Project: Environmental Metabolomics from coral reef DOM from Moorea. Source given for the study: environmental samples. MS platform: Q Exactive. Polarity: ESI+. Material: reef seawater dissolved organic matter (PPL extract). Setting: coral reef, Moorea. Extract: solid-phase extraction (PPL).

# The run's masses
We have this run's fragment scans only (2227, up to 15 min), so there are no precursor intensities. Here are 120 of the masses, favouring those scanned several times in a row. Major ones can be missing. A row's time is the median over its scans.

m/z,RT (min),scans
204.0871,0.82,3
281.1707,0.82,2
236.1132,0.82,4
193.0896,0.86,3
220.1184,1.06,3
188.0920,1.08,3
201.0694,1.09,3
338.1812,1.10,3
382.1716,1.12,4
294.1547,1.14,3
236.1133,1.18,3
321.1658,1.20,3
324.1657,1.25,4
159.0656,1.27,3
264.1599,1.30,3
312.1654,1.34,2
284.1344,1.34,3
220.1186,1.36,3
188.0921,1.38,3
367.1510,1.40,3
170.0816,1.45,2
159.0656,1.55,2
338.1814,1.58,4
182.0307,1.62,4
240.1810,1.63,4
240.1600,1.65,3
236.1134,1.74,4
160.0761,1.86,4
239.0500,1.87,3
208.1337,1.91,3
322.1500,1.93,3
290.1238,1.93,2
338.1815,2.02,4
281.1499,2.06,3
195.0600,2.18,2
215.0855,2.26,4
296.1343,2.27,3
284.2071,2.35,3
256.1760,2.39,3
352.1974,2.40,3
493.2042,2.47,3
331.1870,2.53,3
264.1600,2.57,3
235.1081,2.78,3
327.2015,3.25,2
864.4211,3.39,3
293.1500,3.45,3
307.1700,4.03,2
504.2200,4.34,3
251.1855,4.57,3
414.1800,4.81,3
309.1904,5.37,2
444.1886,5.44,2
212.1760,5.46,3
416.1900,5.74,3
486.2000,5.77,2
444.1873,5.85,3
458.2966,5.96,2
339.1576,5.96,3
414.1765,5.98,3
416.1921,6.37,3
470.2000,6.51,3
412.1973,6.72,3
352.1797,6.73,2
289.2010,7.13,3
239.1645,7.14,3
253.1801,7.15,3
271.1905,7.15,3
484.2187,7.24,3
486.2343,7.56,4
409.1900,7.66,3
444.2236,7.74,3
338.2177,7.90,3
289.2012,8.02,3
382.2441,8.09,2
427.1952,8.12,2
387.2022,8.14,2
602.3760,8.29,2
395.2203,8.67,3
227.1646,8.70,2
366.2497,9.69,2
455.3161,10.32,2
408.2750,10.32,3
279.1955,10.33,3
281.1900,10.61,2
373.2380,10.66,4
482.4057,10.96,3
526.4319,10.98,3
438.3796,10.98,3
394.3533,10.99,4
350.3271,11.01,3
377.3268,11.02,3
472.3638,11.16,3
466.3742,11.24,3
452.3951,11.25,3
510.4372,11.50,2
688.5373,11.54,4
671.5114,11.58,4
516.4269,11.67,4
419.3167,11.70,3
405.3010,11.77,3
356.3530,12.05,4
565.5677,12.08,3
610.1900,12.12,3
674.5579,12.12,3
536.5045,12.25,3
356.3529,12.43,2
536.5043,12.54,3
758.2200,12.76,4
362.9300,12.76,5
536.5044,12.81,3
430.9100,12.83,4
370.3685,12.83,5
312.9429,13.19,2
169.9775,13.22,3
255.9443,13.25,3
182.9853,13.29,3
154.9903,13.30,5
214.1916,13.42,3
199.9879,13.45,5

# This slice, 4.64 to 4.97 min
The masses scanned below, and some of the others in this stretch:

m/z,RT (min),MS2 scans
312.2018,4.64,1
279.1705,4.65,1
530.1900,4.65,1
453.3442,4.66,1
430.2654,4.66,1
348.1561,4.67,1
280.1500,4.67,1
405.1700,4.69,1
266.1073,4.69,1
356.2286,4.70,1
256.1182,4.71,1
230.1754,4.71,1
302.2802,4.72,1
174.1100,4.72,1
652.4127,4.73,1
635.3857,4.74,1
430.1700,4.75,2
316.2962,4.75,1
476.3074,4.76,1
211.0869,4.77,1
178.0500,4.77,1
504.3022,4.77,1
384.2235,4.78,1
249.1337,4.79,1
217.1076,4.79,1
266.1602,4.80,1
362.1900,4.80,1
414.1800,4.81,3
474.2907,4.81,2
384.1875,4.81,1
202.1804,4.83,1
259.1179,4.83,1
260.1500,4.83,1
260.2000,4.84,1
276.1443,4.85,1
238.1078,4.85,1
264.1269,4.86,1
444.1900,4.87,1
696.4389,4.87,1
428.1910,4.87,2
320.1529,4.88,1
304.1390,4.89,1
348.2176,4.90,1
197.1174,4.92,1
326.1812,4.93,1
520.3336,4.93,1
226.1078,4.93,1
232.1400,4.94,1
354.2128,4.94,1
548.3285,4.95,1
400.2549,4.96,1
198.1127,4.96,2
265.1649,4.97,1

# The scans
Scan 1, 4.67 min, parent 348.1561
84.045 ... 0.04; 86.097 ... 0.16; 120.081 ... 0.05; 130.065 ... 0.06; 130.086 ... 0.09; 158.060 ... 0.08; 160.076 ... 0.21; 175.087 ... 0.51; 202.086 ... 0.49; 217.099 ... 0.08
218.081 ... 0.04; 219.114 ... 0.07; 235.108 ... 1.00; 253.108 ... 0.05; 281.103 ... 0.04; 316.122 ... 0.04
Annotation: Ion formula probably C17H22N3O5+.
Assigned peaks:
- 253.108: C13H17O5+ (loss of C4H5N3)
- 235.108: C12H15N2O3+
- 219.114: C12H15N2O2+
- 218.081: C12H12NO3+
- 202.086: C12H12NO2+
- 175.087: C10H11N2O+
- 160.076: C10H10NO+
- 158.060: C10H8NO+
- 130.086: C6H12NO2+
- 130.065: C9H8N+
- 120.081: C8H10N+
- 86.097: C5H12N+
- 84.045: C4H6NO+

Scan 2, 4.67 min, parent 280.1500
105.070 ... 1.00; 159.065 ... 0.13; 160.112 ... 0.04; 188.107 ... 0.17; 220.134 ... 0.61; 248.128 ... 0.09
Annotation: Small ions: 159.065 C7H11O4+.

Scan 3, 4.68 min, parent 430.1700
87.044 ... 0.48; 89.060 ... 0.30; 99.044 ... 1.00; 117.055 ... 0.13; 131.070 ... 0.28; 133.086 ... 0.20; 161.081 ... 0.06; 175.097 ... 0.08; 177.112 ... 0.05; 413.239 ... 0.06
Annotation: Likely formula C19H24O10 ([M+NH4]+, ion C19H28NO10+). A better scan would help confirm this.
Assigned peaks:
- 177.112: C8H17O4+
- 175.097: C8H15O4+
- 161.081: C7H13O4+
- 133.086: C6H13O3+
- 131.070: C6H11O3+
- 117.055: C5H9O3+
- 99.044: C5H7O2+
- 89.060: C4H9O2+
- 87.044: C4H7O2+

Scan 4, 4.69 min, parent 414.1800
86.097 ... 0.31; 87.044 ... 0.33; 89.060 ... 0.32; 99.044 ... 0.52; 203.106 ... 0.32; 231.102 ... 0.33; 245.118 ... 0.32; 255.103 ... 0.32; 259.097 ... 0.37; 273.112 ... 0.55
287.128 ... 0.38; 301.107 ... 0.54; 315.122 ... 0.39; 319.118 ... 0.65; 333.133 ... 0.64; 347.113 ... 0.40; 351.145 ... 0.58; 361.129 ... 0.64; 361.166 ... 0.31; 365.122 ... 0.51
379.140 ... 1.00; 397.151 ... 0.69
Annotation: Reads as metal adduct ion.

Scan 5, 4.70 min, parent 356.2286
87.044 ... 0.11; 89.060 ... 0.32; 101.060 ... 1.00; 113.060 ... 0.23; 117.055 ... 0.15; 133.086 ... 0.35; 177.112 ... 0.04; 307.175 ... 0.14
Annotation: Likely formula C15H30O8 ([M+NH4]+, ion C15H34NO8+).
Assigned peaks:
- 307.175: C14H27O7+
- 177.112: C8H17O4+
- 133.086: C6H13O3+
- 117.055: C5H9O3+
- 113.060: C6H9O2+
- 101.060: C5H9O2+
- 89.060: C4H9O2+
- 87.044: C4H7O2+
Candidates for C15H30O8 [M+NH4]+, with the chance of each:
- COC1COCCOCCOCCOCCOCCOCCO1 (in silico), p=0.12
- something else, p=0.88

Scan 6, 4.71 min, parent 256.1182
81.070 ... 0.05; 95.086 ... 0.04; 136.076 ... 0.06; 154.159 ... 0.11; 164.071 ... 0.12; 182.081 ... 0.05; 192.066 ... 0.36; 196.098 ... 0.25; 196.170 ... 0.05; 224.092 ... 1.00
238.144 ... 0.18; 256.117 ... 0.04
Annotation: Likely formula C12H17NO5 ([M+H]+, ion C12H18NO5+).
Assigned peaks:
- 256.117: C12H18NO5+ (precursor)
- 224.092: C11H14NO4+ (loss of CH4O)
- 196.098: C10H14NO3+ (loss of C2H4O2)
- 192.066: C10H10NO3+
- 182.081: C9H12NO3+ (loss of C3H6O2)
- 164.071: C9H10NO2+ (loss of C3H8O3)
- 136.076: C8H10NO+
- 95.086: C7H11+
- 81.070: C6H9+
Candidates for C12H17NO5 [M+H]+, with the chance of each:
- COC(=O)CCC1(C)C=C(CC(=O)OC)NC1=O, p=0.08
- COC(=O)C=C1CNC(=O)C1(C)CCC(=O)OC, p=0.06
- COC(=O)CCC1C(=O)NC2(C)OC(=O)CC12C, p=0.04
- something else, p=0.82

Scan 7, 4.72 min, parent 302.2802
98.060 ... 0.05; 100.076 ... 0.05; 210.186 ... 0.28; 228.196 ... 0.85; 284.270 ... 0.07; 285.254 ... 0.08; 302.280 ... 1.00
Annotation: Ion C16H36N3O2+; neutral C16H35N3O2, RDBE 1; structure open.
Assigned peaks:
- 302.280: C16H36N3O2+ (precursor)
- 285.254: C16H33N2O2+ (loss of NH3)
- 284.270: C16H34N3O+ (loss of H2O)
- 228.196: C13H26NO2+ (loss of C3H10N2)
- 210.186: C13H24NO+
- 100.076: C5H10NO+
- 98.060: C5H8NO+

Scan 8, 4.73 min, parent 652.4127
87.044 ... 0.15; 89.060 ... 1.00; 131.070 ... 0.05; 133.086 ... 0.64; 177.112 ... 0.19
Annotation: [M+NH4]+ of C28H58O15. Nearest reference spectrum HO-PEG14-OH, C(COCCOCCOCCO)OCCOCCOCCOCCOCCOCCOCCOCCOCCOCCO; the fit is partial, so an isomer is as likely.
Assigned peaks:
- 177.112: C8H17O4+
- 133.086: C6H13O3+
- 131.070: C6H11O3+
- 89.060: C4H9O2+
- 87.044: C4H7O2+

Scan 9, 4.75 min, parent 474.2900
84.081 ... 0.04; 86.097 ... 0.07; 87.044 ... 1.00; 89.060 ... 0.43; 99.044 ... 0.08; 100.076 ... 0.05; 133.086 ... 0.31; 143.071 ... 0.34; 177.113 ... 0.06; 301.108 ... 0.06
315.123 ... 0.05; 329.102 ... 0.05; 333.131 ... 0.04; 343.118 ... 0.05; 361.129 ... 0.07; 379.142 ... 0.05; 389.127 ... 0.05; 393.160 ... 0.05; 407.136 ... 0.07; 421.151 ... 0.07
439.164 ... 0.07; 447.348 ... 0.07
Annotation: Ion formula probably C20H44NO11+. A better scan would help confirm this.
Assigned peaks:
- 177.113: C8H17O4+
- 143.071: C7H11O3+
- 133.086: C6H13O3+
- 99.044: C5H7O2+
- 89.060: C4H9O2+
- 87.044: C4H7O2+
Candidates for C20H40O11 [M+NH4]+, with the chance of each:
- CC(=O)OCCOCCOCCOCCOCCOCCOCCOCCOCCO (in silico), p=0.12
- something else, p=0.88

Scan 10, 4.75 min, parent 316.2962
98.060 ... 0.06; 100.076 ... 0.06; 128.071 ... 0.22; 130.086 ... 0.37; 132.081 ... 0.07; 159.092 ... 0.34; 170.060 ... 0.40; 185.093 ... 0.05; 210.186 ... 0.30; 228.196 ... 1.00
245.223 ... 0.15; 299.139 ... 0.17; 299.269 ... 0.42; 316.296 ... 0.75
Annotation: Likely formula C17H37N3O2 ([M+H]+, ion C17H38N3O2+).
Assigned peaks:
- 316.296: C17H38N3O2+ (precursor)
- 299.269: C17H35N2O2+ (loss of NH3)
- 245.223: C13H29N2O2+ (loss of C4H9N)
- 228.196: C13H26NO2+ (loss of C4H12N2)
- 132.081: C9H10N+
- 130.086: C6H12NO2+
- 128.071: C6H10NO2+
- 100.076: C5H10NO+
- 98.060: C5H8NO+

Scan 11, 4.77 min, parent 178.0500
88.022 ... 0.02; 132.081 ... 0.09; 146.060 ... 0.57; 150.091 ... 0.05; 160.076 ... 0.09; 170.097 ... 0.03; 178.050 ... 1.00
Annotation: Ion formula C9H8NO3+; adduct and structure open.

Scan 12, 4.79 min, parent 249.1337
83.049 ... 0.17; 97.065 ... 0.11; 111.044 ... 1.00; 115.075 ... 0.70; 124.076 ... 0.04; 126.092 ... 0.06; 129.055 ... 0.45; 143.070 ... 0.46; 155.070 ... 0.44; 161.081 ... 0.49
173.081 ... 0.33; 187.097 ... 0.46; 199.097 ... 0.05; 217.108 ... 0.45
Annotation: Likely formula C11H20O6 ([M+H]+, ion C11H21O6+).
Assigned peaks:
- 217.108: C10H17O5+ (loss of CH4O)
- 199.097: C10H15O4+
- 187.097: C9H15O4+ (loss of C2H6O2)
- 173.081: C8H13O4+ (loss of C3H8O2)
- 161.081: C7H13O4+ (loss of C4H8O2)
- 155.070: C8H11O3+
- 143.070: C7H11O3+
- 129.055: C6H9O3+
- 115.075: C6H11O2+
- 111.044: C6H7O2+
- 97.065: C6H9O+
- 83.049: C5H7O+
Candidates for C11H20O6 [M+H]+, with the chance of each:
- 6-O-[2-(2-hydroxyethoxy)ethyl] 1-O-methyl hexanedioate, COC(=O)CCCCC(=O)OCCOCCO (in silico), p=0.13
- O=C(O)CCCCCC(=O)OCCOCCO (in silico), p=0.04
- something else, p=0.83

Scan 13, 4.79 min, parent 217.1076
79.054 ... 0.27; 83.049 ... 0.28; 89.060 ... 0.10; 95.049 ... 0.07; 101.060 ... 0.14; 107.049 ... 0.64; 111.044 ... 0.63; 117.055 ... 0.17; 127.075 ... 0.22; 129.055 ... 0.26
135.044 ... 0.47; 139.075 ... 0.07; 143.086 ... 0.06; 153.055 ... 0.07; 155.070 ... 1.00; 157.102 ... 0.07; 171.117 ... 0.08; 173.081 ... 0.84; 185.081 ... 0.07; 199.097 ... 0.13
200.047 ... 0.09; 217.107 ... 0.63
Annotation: Ion formula probably C10H17O5+. May be an in-source fragment.
Assigned peaks:
- 217.107: C10H17O5+ (precursor)
- 199.097: C10H15O4+ (loss of H2O)
- 185.081: C9H13O4+ (loss of CH4O)
- 173.081: C8H13O4+ (loss of C2H4O)
- 155.070: C8H11O3+ (loss of C2H6O2)
- 153.055: C8H9O3+
- 139.075: C8H11O2+ (loss of C2H6O3)
- 135.044: C8H7O2+
- 129.055: C6H9O3+ (loss of C4H8O2)
- 127.075: C7H11O2+ (loss of C3H6O3)
- 117.055: C5H9O3+
- 111.044: C6H7O2+
- 107.049: C7H7O+
- 101.060: C5H9O2+
- 95.049: C6H7O+
- 89.060: C4H9O2+
- 83.049: C5H7O+
- 79.054: C6H7+

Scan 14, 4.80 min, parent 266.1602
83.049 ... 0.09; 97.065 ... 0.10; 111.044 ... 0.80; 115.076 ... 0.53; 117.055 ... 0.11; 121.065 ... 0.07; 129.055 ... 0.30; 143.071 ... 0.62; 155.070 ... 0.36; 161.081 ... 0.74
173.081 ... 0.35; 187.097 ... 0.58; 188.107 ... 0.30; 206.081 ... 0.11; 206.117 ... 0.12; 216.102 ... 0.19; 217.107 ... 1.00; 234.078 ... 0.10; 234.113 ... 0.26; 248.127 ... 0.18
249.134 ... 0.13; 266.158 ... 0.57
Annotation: Elutes with scan 12, and the two masses fit one molecule, C11H20O6, as [M+H]+ there and [M+NH4]+ here. That would make the ion C11H24NO6+.
Assigned peaks:
- 266.158: C11H24NO6+ (precursor)
- 249.134: C11H21O6+ (loss of NH3)
- 217.107: C10H17O5+
- 187.097: C9H15O4+
- 173.081: C8H13O4+
- 161.081: C7H13O4+
- 155.070: C8H11O3+
- 143.071: C7H11O3+
- 129.055: C6H9O3+
- 121.065: C8H9O+
- 117.055: C5H9O3+
- 115.076: C6H11O2+
- 111.044: C6H7O2+
- 97.065: C6H9O+
- 83.049: C5H7O+
Candidates for C11H20O6 [M+NH4]+, with the chance of each:
- 6-O-[2-(2-hydroxyethoxy)ethyl] 1-O-methyl hexanedioate, COC(=O)CCCCC(=O)OCCOCCO (in silico), p=0.15
- O=C(O)CCCCCC(=O)OCCOCCO (in silico), p=0.03
- something else, p=0.82

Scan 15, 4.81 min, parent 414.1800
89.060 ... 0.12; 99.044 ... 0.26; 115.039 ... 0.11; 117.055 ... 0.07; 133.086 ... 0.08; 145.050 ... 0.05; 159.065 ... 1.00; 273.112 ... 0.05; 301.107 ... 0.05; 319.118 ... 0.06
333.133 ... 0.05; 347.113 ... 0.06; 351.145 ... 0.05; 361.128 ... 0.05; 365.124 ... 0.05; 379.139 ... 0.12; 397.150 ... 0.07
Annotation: Reads as metal adduct ion. A better scan would help confirm this.

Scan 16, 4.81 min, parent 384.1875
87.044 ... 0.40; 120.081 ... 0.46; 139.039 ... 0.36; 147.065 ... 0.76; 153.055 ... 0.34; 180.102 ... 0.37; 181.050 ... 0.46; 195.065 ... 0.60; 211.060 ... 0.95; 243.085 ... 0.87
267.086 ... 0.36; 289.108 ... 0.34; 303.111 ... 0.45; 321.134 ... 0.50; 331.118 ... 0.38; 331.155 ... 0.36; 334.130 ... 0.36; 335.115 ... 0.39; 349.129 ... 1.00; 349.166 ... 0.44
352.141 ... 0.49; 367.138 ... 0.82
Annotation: Small ions: 153.055 C8H9O3+, 147.065 C6H11O4+, 139.039 C7H7O3+, 120.081 C8H10N+, 87.044 C4H7O2+. Commonly read as 120.081 (phenylalanine immonium), though other structures fit.

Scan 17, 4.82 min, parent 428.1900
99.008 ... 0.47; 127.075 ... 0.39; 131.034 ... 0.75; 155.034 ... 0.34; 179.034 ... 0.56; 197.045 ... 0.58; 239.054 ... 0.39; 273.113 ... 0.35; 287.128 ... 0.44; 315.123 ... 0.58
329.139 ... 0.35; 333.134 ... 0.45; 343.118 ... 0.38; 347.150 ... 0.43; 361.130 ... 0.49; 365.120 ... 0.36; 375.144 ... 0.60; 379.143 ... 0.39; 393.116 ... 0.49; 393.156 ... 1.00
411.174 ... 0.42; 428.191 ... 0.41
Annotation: Small ions: 155.034 C7H7O4+, 131.034 C5H7O4+, 127.075 C7H11O2+, 99.008 C4H3O3+.

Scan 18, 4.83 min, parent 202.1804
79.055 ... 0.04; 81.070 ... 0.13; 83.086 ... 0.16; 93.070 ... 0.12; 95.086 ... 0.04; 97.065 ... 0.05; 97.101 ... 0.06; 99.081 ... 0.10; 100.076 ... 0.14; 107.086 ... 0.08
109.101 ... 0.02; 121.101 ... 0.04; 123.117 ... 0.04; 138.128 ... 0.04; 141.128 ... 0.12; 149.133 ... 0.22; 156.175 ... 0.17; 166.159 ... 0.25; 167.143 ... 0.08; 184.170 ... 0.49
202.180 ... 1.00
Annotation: Likely formula C11H23NO2 ([M+H]+, ion C11H24NO2+).
Assigned peaks:
- 202.180: C11H24NO2+ (precursor)
- 184.170: C11H22NO+ (loss of H2O)
- 167.143: C11H19O+ (loss of H2O + NH3)
- 166.159: C11H20N+ (loss of 2 H2O)
- 156.175: C10H22N+ (loss of CH2O2)
- 149.133: C11H17+ (loss of 2 H2O + NH3)
- 141.128: C9H17O+ (loss of C2H7NO)
- 138.128: C9H16N+
- 123.117: C9H15+
- 121.101: C9H13+
- 109.101: C8H13+
- 107.086: C8H11+
- 100.076: C5H10NO+
- 99.081: C6H11O+
- 97.101: C7H13+
- 97.065: C6H9O+
- 95.086: C7H11+
- 93.070: C7H9+
- 83.086: C6H11+
- 81.070: C6H9+
- 79.055: C6H7+

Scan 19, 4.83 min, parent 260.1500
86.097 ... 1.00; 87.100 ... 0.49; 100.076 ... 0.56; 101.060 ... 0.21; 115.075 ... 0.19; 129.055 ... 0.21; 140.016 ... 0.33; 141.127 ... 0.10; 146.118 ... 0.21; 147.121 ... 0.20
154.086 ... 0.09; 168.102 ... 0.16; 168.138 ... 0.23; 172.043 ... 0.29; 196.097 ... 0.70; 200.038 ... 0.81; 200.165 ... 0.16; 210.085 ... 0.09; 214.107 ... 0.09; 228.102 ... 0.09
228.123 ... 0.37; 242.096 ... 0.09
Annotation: Likely formula C12H21NO5 ([M+H]+, ion C12H22NO5+).
Assigned peaks:
- 228.123: C11H18NO4+ (loss of CH4O)
- 214.107: C10H16NO4+ (loss of C2H6O)
- 196.097: C10H14NO3+
- 168.138: C10H18NO+ (loss of C2H4O4)
- 168.102: C9H14NO2+ (loss of C3H8O3)
- 154.086: C8H12NO2+
- 146.118: C7H16NO2+
- 141.127: C9H17O+
- 129.055: C6H9O3+
- 115.075: C6H11O2+
- 101.060: C5H9O2+
- 100.076: C5H10NO+
- 86.097: C5H12N+

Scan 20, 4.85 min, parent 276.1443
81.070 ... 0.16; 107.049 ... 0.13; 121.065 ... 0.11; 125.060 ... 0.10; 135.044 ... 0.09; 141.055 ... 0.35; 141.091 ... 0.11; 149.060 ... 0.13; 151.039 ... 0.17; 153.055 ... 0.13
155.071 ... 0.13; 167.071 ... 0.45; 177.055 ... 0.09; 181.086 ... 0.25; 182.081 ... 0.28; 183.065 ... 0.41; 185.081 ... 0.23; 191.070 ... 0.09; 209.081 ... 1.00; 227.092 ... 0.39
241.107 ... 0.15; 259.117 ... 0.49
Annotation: Ion formula C12H22NO6+; adduct and structure open.
Assigned peaks:
- 241.107: C12H17O5+ (loss of H2O + NH3)
- 227.092: C11H15O5+
- 209.081: C11H13O4+
- 191.070: C11H11O3+
- 185.081: C9H13O4+ (loss of C3H9NO2)
- 183.065: C9H11O4+
- 182.081: C9H12NO3+
- 181.086: C10H13O3+
- 177.055: C10H9O3+
- 167.071: C9H11O3+
- 155.071: C8H11O3+
- 151.039: C8H7O3+
- 149.060: C9H9O2+
- 141.091: C8H13O2+
- 141.055: C7H9O3+
- 135.044: C8H7O2+
- 125.060: C7H9O2+
- 121.065: C8H9O+
- 107.049: C7H7O+
- 81.070: C6H9+

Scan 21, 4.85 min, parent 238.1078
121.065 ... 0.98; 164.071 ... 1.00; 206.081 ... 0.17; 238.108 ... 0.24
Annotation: Ion formula C12H16NO4+; adduct and structure open.
Assigned peaks:
- 238.108: C12H16NO4+ (precursor)
- 206.081: C11H12NO3+ (loss of CH4O)
- 164.071: C9H10NO2+ (loss of C3H6O2)
- 121.065: C8H9O+

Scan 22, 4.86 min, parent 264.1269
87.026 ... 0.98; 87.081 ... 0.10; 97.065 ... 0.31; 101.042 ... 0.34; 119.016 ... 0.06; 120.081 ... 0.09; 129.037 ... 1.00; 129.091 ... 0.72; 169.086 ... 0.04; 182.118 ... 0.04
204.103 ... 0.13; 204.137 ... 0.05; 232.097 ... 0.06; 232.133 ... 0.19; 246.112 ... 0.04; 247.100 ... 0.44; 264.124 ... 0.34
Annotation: Ion formula probably C11H22NO4S+.
Assigned peaks:
- 264.124: C11H22NO4S+ (precursor)
- 247.100: C11H19O4S+ (loss of NH3)
- 182.118: C10H16NO2+
- 169.086: C9H13O3+
- 129.091: C7H13O2+
- 129.037: C6H9OS+
- 120.081: C8H10N+
- 119.016: C4H7O2S+
- 101.042: C5H9S+
- 97.065: C6H9O+
- 87.081: C5H11O+
- 87.026: C4H7S+

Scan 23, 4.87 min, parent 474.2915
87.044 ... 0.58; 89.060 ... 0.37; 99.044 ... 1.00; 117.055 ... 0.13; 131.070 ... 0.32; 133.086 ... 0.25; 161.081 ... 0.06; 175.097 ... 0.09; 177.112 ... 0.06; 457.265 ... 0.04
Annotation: Likely formula C20H40O11 ([M+NH4]+, ion C20H44NO11+).
Assigned peaks:
- 457.265: C20H41O11+ (loss of NH3)
- 177.112: C8H17O4+
- 175.097: C8H15O4+
- 161.081: C7H13O4+
- 133.086: C6H13O3+
- 131.070: C6H11O3+
- 117.055: C5H9O3+
- 99.044: C5H7O2+
- 89.060: C4H9O2+
- 87.044: C4H7O2+
Candidates for C20H40O11 [M+NH4]+, with the chance of each:
- COC(=O)CCOCCOCCOCCOCCOCCOCCOCCOCCO, p=0.45
- something else, p=0.55

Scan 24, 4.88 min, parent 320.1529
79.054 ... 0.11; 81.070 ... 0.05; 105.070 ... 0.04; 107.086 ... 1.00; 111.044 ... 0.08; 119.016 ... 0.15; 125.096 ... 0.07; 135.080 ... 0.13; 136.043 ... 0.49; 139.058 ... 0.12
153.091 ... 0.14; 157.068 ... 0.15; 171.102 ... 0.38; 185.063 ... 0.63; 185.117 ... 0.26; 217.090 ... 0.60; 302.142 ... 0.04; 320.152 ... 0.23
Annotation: Likely formula C14H25NO5S ([M+H]+, ion C14H26NO5S+). Class: Carboxylic acids and derivatives.
Assigned peaks:
- 320.152: C14H26NO5S+ (precursor)
- 302.142: C14H24NO4S+ (loss of H2O)
- 217.090: C10H17O3S+
- 185.117: C10H17O3+
- 185.063: C9H13O2S+
- 171.102: C9H15O3+
- 157.068: C8H13OS+
- 153.091: C9H13O2+
- 139.058: C8H11S+
- 136.043: C4H10NO2S+
- 135.080: C9H11O+
- 125.096: C8H13O+
- 119.016: C4H7O2S+
- 111.044: C6H7O2+
- 107.086: C8H11+
- 105.070: C8H9+
- 81.070: C6H9+
- 79.054: C6H7+

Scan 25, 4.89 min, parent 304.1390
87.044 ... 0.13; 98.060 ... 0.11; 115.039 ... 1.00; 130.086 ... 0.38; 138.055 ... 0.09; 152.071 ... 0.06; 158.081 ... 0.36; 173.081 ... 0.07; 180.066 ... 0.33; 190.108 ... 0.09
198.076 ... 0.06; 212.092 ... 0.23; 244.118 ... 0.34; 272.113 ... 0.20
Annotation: Likely formula C13H21NO7 ([M+H]+, ion C13H22NO7+). Class: Carboxylic acids and derivatives.
Assigned peaks:
- 272.113: C12H18NO6+ (loss of CH4O)
- 244.118: C11H18NO5+ (loss of C2H4O2)
- 212.092: C10H14NO4+ (loss of C3H8O3)
- 198.076: C9H12NO4+
- 190.108: C8H16NO4+
- 173.081: C8H13O4+
- 158.081: C7H12NO3+
- 152.071: C8H10NO2+
- 138.055: C7H8NO2+
- 130.086: C6H12NO2+
- 115.039: C5H7O3+
- 98.060: C5H8NO+
- 87.044: C4H7O2+

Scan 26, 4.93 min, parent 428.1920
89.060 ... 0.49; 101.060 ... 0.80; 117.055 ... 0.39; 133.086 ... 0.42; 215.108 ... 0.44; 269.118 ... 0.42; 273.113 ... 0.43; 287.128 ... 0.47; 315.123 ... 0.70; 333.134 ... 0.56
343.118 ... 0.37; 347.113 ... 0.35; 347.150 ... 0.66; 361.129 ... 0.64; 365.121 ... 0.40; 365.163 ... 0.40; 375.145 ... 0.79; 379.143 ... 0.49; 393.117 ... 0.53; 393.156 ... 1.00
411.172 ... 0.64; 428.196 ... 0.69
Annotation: Neutral losses: H2O + NH3 to 393.156. Tentative formulas, best first: C20H30NO9+ 0.51. If C20H30NO9+: assigned product ions: 393.156 C20H25O8+, 375.145 C20H23O7+, 361.129 C19H21O7+, 347.150 C19H23O6+, 347.113 C18H19O7+, 343.118 C19H19O6+, 333.134 C18H21O6+, 315.123 C18H19O5+, 287.128 C17H19O4+, 269.118 C17H17O3+, 133.086 C6H13O3+, 117.055 C5H9O3+, 101.060 C5H9O2+, 89.060 C4H9O2+.

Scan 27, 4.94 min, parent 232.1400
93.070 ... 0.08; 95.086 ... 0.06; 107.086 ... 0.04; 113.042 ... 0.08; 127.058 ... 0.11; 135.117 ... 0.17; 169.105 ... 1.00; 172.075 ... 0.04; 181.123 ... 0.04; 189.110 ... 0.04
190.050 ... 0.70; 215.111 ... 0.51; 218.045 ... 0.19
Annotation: Not annotated.

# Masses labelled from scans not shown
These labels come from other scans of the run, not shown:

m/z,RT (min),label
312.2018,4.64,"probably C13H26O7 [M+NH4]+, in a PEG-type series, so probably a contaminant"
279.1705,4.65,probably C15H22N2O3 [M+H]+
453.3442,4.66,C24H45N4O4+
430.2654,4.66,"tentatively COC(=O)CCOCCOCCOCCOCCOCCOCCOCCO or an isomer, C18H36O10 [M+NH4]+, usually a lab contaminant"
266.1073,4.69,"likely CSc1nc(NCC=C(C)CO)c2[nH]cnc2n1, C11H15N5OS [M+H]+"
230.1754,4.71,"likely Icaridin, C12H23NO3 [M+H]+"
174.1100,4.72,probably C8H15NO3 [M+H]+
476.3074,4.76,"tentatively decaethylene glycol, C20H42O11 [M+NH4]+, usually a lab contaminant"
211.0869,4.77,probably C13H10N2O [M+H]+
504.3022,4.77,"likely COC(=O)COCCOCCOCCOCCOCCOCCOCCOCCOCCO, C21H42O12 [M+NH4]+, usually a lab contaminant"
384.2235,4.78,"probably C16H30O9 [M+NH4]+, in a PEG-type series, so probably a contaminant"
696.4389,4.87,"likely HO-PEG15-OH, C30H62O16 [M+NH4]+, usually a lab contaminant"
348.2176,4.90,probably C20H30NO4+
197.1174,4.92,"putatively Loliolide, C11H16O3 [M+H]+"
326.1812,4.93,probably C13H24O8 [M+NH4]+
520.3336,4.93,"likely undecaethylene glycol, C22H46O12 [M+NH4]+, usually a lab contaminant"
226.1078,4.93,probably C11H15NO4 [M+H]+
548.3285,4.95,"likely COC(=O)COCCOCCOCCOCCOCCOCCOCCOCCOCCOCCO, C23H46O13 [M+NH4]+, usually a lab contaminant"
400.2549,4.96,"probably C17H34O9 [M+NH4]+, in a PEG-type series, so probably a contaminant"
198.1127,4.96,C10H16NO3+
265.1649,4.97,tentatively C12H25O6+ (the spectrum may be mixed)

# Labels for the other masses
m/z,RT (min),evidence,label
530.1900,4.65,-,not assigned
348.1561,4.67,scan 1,tentatively C17H22N3O5+
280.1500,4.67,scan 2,not assigned
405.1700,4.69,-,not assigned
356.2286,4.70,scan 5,"probably C15H30O8 [M+NH4]+, in a PEG-type series, so probably a contaminant"
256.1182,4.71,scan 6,probably C12H17NO5 [M+H]+
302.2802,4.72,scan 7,C16H36N3O2+
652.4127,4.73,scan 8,"tentatively HO-PEG14-OH or an isomer, C28H58O15 [M+NH4]+, usually a lab contaminant"
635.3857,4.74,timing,"probably [M+H]+ of the molecule that gives 652.4127 (tentatively HO-PEG14-OH or an isomer), usually a lab contaminant"
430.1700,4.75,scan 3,probably C19H24O10 [M+NH4]+
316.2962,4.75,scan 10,probably C17H37N3O2 [M+H]+
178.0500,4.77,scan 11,probably C9H8NO3+
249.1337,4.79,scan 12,probably C11H20O6 [M+H]+
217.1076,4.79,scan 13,tentatively C10H17O5+
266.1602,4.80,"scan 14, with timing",probably [M+NH4]+ of the molecule that gives 249.1337 (C11H20O6)
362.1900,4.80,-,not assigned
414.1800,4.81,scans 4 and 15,probably a metal adduct ion
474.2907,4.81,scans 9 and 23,"probably C20H40O11 [M+NH4]+, in a PEG-type series, so probably a contaminant"
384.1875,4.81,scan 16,not assigned
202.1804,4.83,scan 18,probably C11H23NO2 [M+H]+
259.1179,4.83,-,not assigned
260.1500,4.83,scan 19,probably C12H21NO5 [M+H]+
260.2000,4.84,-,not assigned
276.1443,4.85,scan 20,C12H22NO6+
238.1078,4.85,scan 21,C12H16NO4+
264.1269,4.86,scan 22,tentatively C11H22NO4S+
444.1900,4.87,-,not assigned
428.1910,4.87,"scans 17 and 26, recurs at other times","not assigned (perhaps background, or a peak's tail)"
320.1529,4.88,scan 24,probably C14H25NO5S [M+H]+
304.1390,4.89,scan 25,probably C13H21NO7 [M+H]+
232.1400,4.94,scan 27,not assigned
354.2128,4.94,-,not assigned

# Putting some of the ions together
- At 4.73 min, 2 masses probably come from one molecule, tentatively HO-PEG14-OH or an isomer (C28H58O15), usually a lab contaminant: 652.4127 [M+NH4]+ and 635.3857 [M+H]+.
- At 4.79 min, 2 masses probably come from one molecule, C11H20O6: 249.1337 [M+H]+ and 266.1602 [M+NH4]+.